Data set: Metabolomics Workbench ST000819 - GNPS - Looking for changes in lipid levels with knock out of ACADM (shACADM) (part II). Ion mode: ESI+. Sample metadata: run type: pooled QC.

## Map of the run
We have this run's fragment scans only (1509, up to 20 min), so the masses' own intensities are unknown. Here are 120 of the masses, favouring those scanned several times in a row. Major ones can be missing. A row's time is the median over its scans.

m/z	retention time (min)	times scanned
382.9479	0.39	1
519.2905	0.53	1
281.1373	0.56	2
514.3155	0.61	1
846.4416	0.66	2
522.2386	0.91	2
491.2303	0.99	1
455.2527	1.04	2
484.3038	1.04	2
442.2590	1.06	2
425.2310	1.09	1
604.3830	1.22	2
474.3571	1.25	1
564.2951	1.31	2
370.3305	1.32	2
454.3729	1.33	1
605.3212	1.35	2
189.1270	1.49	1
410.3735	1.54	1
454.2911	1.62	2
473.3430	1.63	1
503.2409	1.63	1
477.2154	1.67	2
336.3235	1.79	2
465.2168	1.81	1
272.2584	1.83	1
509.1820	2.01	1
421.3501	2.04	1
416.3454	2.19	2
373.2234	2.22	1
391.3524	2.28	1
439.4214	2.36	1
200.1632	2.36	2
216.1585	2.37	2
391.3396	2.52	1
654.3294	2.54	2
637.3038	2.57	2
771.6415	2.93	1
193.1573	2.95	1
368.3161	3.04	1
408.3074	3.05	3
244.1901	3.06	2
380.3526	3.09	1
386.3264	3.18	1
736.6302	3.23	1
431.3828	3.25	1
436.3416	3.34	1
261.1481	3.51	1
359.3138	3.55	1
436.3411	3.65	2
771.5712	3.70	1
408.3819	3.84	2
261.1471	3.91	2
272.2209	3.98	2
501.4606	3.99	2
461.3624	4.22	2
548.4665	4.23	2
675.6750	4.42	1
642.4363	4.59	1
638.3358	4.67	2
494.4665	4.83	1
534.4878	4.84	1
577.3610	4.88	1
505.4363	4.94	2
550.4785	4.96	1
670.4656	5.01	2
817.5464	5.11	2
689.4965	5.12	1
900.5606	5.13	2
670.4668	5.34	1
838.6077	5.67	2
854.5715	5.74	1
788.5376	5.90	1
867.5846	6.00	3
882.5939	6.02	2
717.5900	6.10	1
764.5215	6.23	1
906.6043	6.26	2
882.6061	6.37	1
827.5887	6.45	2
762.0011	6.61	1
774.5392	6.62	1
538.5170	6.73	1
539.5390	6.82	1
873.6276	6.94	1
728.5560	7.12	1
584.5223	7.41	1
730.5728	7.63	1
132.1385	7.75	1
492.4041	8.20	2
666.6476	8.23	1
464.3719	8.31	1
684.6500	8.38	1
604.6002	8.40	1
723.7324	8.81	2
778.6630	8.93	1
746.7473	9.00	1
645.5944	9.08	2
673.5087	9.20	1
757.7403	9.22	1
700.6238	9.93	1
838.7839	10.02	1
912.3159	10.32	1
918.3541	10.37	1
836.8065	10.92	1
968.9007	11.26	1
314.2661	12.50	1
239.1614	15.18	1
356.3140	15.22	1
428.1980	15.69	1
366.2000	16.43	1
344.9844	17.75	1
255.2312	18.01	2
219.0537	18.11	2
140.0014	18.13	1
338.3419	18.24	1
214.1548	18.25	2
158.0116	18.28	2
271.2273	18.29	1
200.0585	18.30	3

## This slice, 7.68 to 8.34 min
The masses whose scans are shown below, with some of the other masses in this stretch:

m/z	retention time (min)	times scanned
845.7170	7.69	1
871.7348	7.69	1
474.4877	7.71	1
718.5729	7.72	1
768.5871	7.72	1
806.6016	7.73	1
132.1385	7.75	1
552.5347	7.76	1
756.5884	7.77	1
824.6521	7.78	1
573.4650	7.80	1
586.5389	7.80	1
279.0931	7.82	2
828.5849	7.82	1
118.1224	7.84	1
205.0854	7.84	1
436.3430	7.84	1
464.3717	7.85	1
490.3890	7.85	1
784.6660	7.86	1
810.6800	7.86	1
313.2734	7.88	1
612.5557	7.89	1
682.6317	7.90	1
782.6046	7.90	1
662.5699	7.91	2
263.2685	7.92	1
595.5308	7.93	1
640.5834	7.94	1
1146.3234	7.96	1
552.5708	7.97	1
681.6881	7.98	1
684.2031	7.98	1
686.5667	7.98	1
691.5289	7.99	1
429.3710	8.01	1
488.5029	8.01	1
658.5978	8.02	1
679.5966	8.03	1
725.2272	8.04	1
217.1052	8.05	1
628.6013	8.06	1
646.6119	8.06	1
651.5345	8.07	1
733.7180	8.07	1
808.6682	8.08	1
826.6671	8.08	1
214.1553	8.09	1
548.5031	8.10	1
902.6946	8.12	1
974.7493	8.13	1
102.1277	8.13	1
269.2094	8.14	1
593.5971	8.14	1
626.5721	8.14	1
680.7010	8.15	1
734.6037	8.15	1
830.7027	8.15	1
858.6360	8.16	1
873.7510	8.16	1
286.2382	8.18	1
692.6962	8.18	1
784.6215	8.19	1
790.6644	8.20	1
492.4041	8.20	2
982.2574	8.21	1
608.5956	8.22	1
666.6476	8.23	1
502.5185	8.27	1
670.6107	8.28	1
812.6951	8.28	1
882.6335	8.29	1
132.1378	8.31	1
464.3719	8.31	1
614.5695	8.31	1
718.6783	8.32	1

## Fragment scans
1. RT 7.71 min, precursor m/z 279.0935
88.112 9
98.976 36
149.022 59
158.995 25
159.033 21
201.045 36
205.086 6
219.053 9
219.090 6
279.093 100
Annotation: Composition C18H16OP+; not identified further. Some main peaks are unassigned, so the spectrum may be mixed.

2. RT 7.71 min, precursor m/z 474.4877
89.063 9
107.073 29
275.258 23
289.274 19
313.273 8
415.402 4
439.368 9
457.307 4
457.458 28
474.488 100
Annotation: Ion formula probably C29H64NO3+. Estimated probability 0.65.
Fragment ions:
  275.258 C16H35O3+
  289.274 C17H37O3+
  457.458 C29H61O3+ (loss of NH3)
  474.488 C29H64NO3+ (precursor)

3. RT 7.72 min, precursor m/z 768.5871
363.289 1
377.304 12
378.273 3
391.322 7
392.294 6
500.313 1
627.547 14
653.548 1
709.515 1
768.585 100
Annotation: Ion formula probably C44H83NO7P+. Estimated probability 0.78. Likely class: Glycerophospholipids.
Fragment ions:
  363.289 C23H39O3+
  377.304 C24H41O3+
  391.322 C25H43O3+
  500.313 C26H47NO6P+
  627.547 C38H76O4P+
  709.515 C41H74O7P+ (loss of C3H9N)
  768.585 C44H83NO7P+ (precursor)

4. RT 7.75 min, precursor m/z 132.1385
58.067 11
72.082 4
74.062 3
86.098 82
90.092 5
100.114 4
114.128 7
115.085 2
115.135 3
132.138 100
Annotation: Composition C7H18NO+; not identified further. This scan alone may not settle the call.

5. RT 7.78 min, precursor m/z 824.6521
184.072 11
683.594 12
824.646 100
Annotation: C48H91NO7P+; most likely C48H90NO7P as [M+H]+. No structure assigned. Estimated probability 0.81.
Fragment ions:
  184.072 C5H15NO4P+
  824.646 C48H91NO7P+ (precursor)

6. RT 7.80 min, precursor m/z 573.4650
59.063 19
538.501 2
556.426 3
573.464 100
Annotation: Composition C35H66KO3+; not identified further. Another ion of the same compound would help confirm this.

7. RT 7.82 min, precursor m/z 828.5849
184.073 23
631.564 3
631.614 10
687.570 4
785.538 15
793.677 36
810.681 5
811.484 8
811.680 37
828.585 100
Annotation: Ion formula probably C47H84NNaO7P+. Another ion of the same compound would help confirm this.

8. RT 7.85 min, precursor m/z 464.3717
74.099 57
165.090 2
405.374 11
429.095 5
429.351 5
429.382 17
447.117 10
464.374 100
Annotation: Ion formula probably C28H50NO4+. This scan alone may not settle the call.

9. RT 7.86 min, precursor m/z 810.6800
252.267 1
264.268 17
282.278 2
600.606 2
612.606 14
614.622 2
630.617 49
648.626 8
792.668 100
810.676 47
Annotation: Tentatively the lipid HexCer 42:2;O2 (C48H91NO8, [M+H]+). Estimated probability 0.55.
Fragment ions:
  264.268 C18H34N+
  612.606 C42H78NO+
  630.617 C42H80NO2+
  648.626 C42H82NO3+
  792.668 C48H90NO7+ (loss of H2O)
  810.676 C48H92NO8+ (precursor)

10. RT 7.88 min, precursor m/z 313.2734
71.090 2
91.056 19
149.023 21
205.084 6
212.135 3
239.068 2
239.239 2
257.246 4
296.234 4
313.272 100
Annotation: Ion formula probably C19H37O3+. May be an in-source fragment.

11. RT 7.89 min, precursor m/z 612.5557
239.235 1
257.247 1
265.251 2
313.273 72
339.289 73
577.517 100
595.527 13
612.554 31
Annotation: DG 16:0_18:1, C37H70O5, [M+NH4]+; diacylglycerol by its class-specific fragments.
Fragment ions:
  313.273 C19H37O3+
  339.289 C21H39O3+
  577.517 C37H69O4+ (loss of H2O + NH3)
  595.527 C37H71O5+ (loss of NH3)
  612.554 C37H74NO5+ (precursor)

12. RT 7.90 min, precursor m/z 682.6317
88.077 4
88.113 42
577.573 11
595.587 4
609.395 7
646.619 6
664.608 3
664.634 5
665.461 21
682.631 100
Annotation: C42H84NO5+; most likely C42H83NO5 as [M+H]+. No structure assigned.

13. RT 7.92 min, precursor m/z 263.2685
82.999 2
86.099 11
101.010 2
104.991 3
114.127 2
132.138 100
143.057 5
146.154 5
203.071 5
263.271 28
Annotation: Ion formula probably C14H35N2O2+. Another ion of the same compound would help confirm this. Estimated probability 0.82.
Fragment ions:
  132.138 C7H18NO+
  146.154 C8H20NO+
  263.271 C14H35N2O2+ (precursor)

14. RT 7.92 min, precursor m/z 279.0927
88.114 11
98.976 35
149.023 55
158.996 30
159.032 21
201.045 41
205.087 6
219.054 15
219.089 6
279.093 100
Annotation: Composition C18H16OP+; not identified further. Some main peaks are unassigned, so the spectrum may be mixed.

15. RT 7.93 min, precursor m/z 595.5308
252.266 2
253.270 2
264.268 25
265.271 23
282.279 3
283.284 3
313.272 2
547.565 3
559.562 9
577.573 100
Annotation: Elutes with scan 11, and together they fit one molecule, C37H70O5, as [M+NH4]+ there and [M+H]+ here. So this ion is probably C37H71O5+.

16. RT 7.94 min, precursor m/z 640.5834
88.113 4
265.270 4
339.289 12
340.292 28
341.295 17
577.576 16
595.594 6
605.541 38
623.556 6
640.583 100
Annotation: Composition C39H78NO5+; not identified further.

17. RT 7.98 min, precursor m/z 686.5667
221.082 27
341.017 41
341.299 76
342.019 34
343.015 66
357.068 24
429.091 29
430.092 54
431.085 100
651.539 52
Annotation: Composition C43H76NO5+; not identified further.

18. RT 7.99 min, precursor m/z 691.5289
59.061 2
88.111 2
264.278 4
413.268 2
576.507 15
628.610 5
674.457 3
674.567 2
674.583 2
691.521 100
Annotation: Composition C43H72NaO5+; not identified further. Another ion of the same compound would help confirm this.

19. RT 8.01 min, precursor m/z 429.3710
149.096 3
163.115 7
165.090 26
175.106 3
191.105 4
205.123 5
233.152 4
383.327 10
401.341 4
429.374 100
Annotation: Composition C29H49O2+; not identified further. This scan alone may not settle the call. Estimated probability 0.94.
Fragment ions:
  149.096 C10H13O+
  165.090 C10H13O2+
  191.105 C12H15O2+
  205.123 C13H17O2+
  233.152 C15H21O2+
  383.327 C27H43O+ (loss of C2H6O)
  401.341 C27H45O2+ (loss of C2H4)
  429.374 C29H49O2+ (precursor)

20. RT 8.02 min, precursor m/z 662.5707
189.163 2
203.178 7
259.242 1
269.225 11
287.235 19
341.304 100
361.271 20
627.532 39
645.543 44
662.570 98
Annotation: DG 18:0_20:4, C41H72O5, [M+NH4]+; diacylglycerol by its class-specific fragments.
Fragment ions:
  203.178 C15H23+
  269.225 C20H29+
  287.235 C20H31O+
  341.304 C21H41O3+
  361.271 C23H37O3+
  627.532 C41H71O4+ (loss of H2O + NH3)
  645.543 C41H73O5+ (loss of NH3)
  662.570 C41H76NO5+ (precursor)

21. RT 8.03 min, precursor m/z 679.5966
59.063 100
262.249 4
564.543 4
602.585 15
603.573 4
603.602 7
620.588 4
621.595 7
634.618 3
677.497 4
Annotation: Composition C41H79N2O5+; not identified further. Another ion of the same compound would help confirm this.

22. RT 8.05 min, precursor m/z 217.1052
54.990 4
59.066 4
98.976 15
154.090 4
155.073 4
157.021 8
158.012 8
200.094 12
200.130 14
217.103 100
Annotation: No formula scored well. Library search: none.

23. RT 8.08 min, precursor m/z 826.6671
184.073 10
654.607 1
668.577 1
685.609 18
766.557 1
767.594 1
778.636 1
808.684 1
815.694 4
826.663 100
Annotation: C48H93NO7P+; most likely C48H92NO7P as [M+H]+. No structure assigned. Estimated probability 0.72.
Fragment ions:
  184.073 C5H15NO4P+
  767.594 C45H84O7P+ (loss of C3H9N)
  826.663 C48H93NO7P+ (precursor)

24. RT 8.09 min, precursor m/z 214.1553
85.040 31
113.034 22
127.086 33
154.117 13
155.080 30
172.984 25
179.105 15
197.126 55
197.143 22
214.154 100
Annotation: Ion formula probably C10H20N3O2+. The call may need more than this one scan.

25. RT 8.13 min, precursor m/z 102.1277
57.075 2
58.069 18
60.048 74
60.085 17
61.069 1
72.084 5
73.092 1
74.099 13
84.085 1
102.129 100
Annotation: Ion formula probably C6H16N+.

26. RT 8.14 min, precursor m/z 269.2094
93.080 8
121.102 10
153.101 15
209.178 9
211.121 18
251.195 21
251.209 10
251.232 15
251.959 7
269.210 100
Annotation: Ion formula probably C16H29O3+. This scan alone may not settle the call.

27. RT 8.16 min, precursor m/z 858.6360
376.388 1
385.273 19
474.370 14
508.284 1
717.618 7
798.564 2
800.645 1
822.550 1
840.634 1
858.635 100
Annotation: Tentatively the lipid PE O-46:8 (C51H88NO7P, [M+H]+). Estimated probability 0.70.
Fragment ions:
  508.284 C27H43NO6P+
  717.618 C49H81O3+
  858.635 C51H89NO7P+ (precursor)

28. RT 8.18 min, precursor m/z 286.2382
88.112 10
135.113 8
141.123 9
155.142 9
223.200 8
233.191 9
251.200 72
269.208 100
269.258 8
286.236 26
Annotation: C16H32NO3+; most likely C16H28O3 as [M+NH4]+. No structure assigned. Estimated probability 0.82.
Fragment ions:
  155.142 C10H19O+
  233.191 C16H25O+ (loss of 2 H2O + NH3)
  251.200 C16H27O2+ (loss of H2O + NH3)
  269.208 C16H29O3+ (loss of NH3)
  286.236 C16H32NO3+ (precursor)

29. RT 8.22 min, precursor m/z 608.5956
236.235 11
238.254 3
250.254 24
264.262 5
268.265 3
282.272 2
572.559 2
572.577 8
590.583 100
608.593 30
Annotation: Tentatively the lipid Cer 39:1;O2 (C39H77NO3, [M+H]+). Estimated probability 0.61.
Fragment ions:
  250.254 C17H32N+
  572.577 C39H74NO+ (loss of 2 H2O)
  590.583 C39H76NO2+ (loss of H2O)
  608.593 C39H78NO3+ (precursor)

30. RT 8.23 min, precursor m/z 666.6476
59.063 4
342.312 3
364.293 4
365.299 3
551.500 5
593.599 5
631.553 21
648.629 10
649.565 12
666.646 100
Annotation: Reads as inorganic or metal-containing ion. This scan alone may not settle the call. Estimated probability 0.74.

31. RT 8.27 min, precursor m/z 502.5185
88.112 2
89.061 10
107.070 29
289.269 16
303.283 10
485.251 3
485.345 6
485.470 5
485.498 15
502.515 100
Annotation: Small ions: 107.070 C4H11O3+, 88.112 C5H14N+. No formula scored well. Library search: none.

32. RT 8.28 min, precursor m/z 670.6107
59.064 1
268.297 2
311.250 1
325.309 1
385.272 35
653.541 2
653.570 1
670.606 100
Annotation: Composition C42H81NNaO3+; not identified further. Another ion of the same compound would help confirm this.

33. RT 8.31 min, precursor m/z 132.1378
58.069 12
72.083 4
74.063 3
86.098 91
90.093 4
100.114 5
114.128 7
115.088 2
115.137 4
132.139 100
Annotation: Composition C7H18NO+; not identified further. This scan alone may not settle the call. Some main peaks are unassigned, so the spectrum may be mixed.

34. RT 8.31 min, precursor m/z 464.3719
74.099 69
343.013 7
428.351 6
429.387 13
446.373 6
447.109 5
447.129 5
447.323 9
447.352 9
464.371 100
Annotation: Ion formula probably C28H50NO4+. This scan alone may not settle the call.

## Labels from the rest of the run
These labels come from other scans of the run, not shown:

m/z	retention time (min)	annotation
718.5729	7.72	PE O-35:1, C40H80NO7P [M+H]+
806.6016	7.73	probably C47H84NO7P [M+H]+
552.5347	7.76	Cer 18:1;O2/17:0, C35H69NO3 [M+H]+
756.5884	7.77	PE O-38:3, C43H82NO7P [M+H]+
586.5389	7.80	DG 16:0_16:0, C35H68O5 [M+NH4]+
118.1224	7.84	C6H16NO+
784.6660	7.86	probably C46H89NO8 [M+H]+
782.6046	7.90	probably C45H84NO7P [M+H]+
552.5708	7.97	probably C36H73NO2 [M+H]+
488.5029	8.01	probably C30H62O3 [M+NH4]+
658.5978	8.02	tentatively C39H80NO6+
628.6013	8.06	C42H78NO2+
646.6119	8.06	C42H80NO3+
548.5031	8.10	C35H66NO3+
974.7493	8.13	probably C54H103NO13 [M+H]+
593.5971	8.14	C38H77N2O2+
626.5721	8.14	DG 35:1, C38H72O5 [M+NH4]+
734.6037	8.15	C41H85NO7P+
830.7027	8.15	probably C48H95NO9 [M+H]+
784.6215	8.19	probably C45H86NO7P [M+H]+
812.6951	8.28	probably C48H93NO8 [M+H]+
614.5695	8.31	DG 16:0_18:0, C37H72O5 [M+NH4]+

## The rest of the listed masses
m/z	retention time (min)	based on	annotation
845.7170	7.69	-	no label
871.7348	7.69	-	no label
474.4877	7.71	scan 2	tentatively C29H64NO3+
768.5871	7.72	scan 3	tentatively C44H83NO7P+
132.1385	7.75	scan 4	probably C7H18NO+
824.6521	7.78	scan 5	probably C48H90NO7P [M+H]+
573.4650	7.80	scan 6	probably C35H66KO3+
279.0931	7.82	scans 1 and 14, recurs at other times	probably C18H16OP+ (the spectrum may be mixed) (perhaps background, or a peak's tail)
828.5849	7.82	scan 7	tentatively C47H84NNaO7P+
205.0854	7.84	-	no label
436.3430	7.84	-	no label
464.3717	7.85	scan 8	tentatively C28H50NO4+
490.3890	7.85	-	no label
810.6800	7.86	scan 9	tentatively HexCer 42:2;O2, C48H91NO8 [M+H]+
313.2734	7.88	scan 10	tentatively C19H37O3+
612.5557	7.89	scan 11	DG 16:0_18:1, C37H70O5 [M+NH4]+
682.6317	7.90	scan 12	probably C42H83NO5 [M+H]+
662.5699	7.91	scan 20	DG 18:0_20:4, C41H72O5 [M+NH4]+
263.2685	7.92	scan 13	tentatively C14H35N2O2+
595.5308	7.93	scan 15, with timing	probably [M+H]+ of the molecule that gives 612.5557 (DG 16:0_18:1)
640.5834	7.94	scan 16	probably C39H78NO5+
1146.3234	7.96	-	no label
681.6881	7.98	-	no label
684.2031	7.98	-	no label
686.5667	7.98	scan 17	probably C43H76NO5+
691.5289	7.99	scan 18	probably C43H72NaO5+
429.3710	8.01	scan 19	probably C29H49O2+
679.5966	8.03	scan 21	probably C41H79N2O5+
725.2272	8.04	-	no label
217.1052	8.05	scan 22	no label
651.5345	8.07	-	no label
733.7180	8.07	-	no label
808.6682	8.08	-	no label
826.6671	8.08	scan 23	probably C48H92NO7P [M+H]+
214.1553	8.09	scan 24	tentatively C10H20N3O2+
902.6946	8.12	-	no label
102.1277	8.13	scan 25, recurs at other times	tentatively C6H16N+ (perhaps background, or a peak's tail)
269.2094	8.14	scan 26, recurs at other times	tentatively C16H29O3+ (perhaps background, or a peak's tail)
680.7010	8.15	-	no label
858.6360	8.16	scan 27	tentatively PE O-46:8, C51H88NO7P [M+H]+
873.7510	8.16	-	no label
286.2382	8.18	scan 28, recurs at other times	probably C16H28O3 [M+NH4]+ (perhaps background, or a peak's tail)
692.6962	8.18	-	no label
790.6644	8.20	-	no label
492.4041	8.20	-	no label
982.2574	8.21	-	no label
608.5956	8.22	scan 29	tentatively Cer 39:1;O2, C39H77NO3 [M+H]+
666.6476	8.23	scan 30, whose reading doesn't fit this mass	no label
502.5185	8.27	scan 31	no label
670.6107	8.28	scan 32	probably C42H81NNaO3+
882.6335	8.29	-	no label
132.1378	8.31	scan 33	probably C7H18NO+ (the spectrum may be mixed)
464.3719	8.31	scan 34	tentatively C28H50NO4+
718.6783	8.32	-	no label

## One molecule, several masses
- At 7.89 min, 2 masses probably come from one molecule, DG 16:0_18:1 (C37H70O5): 612.5557 [M+NH4]+ and 595.5308 [M+H]+.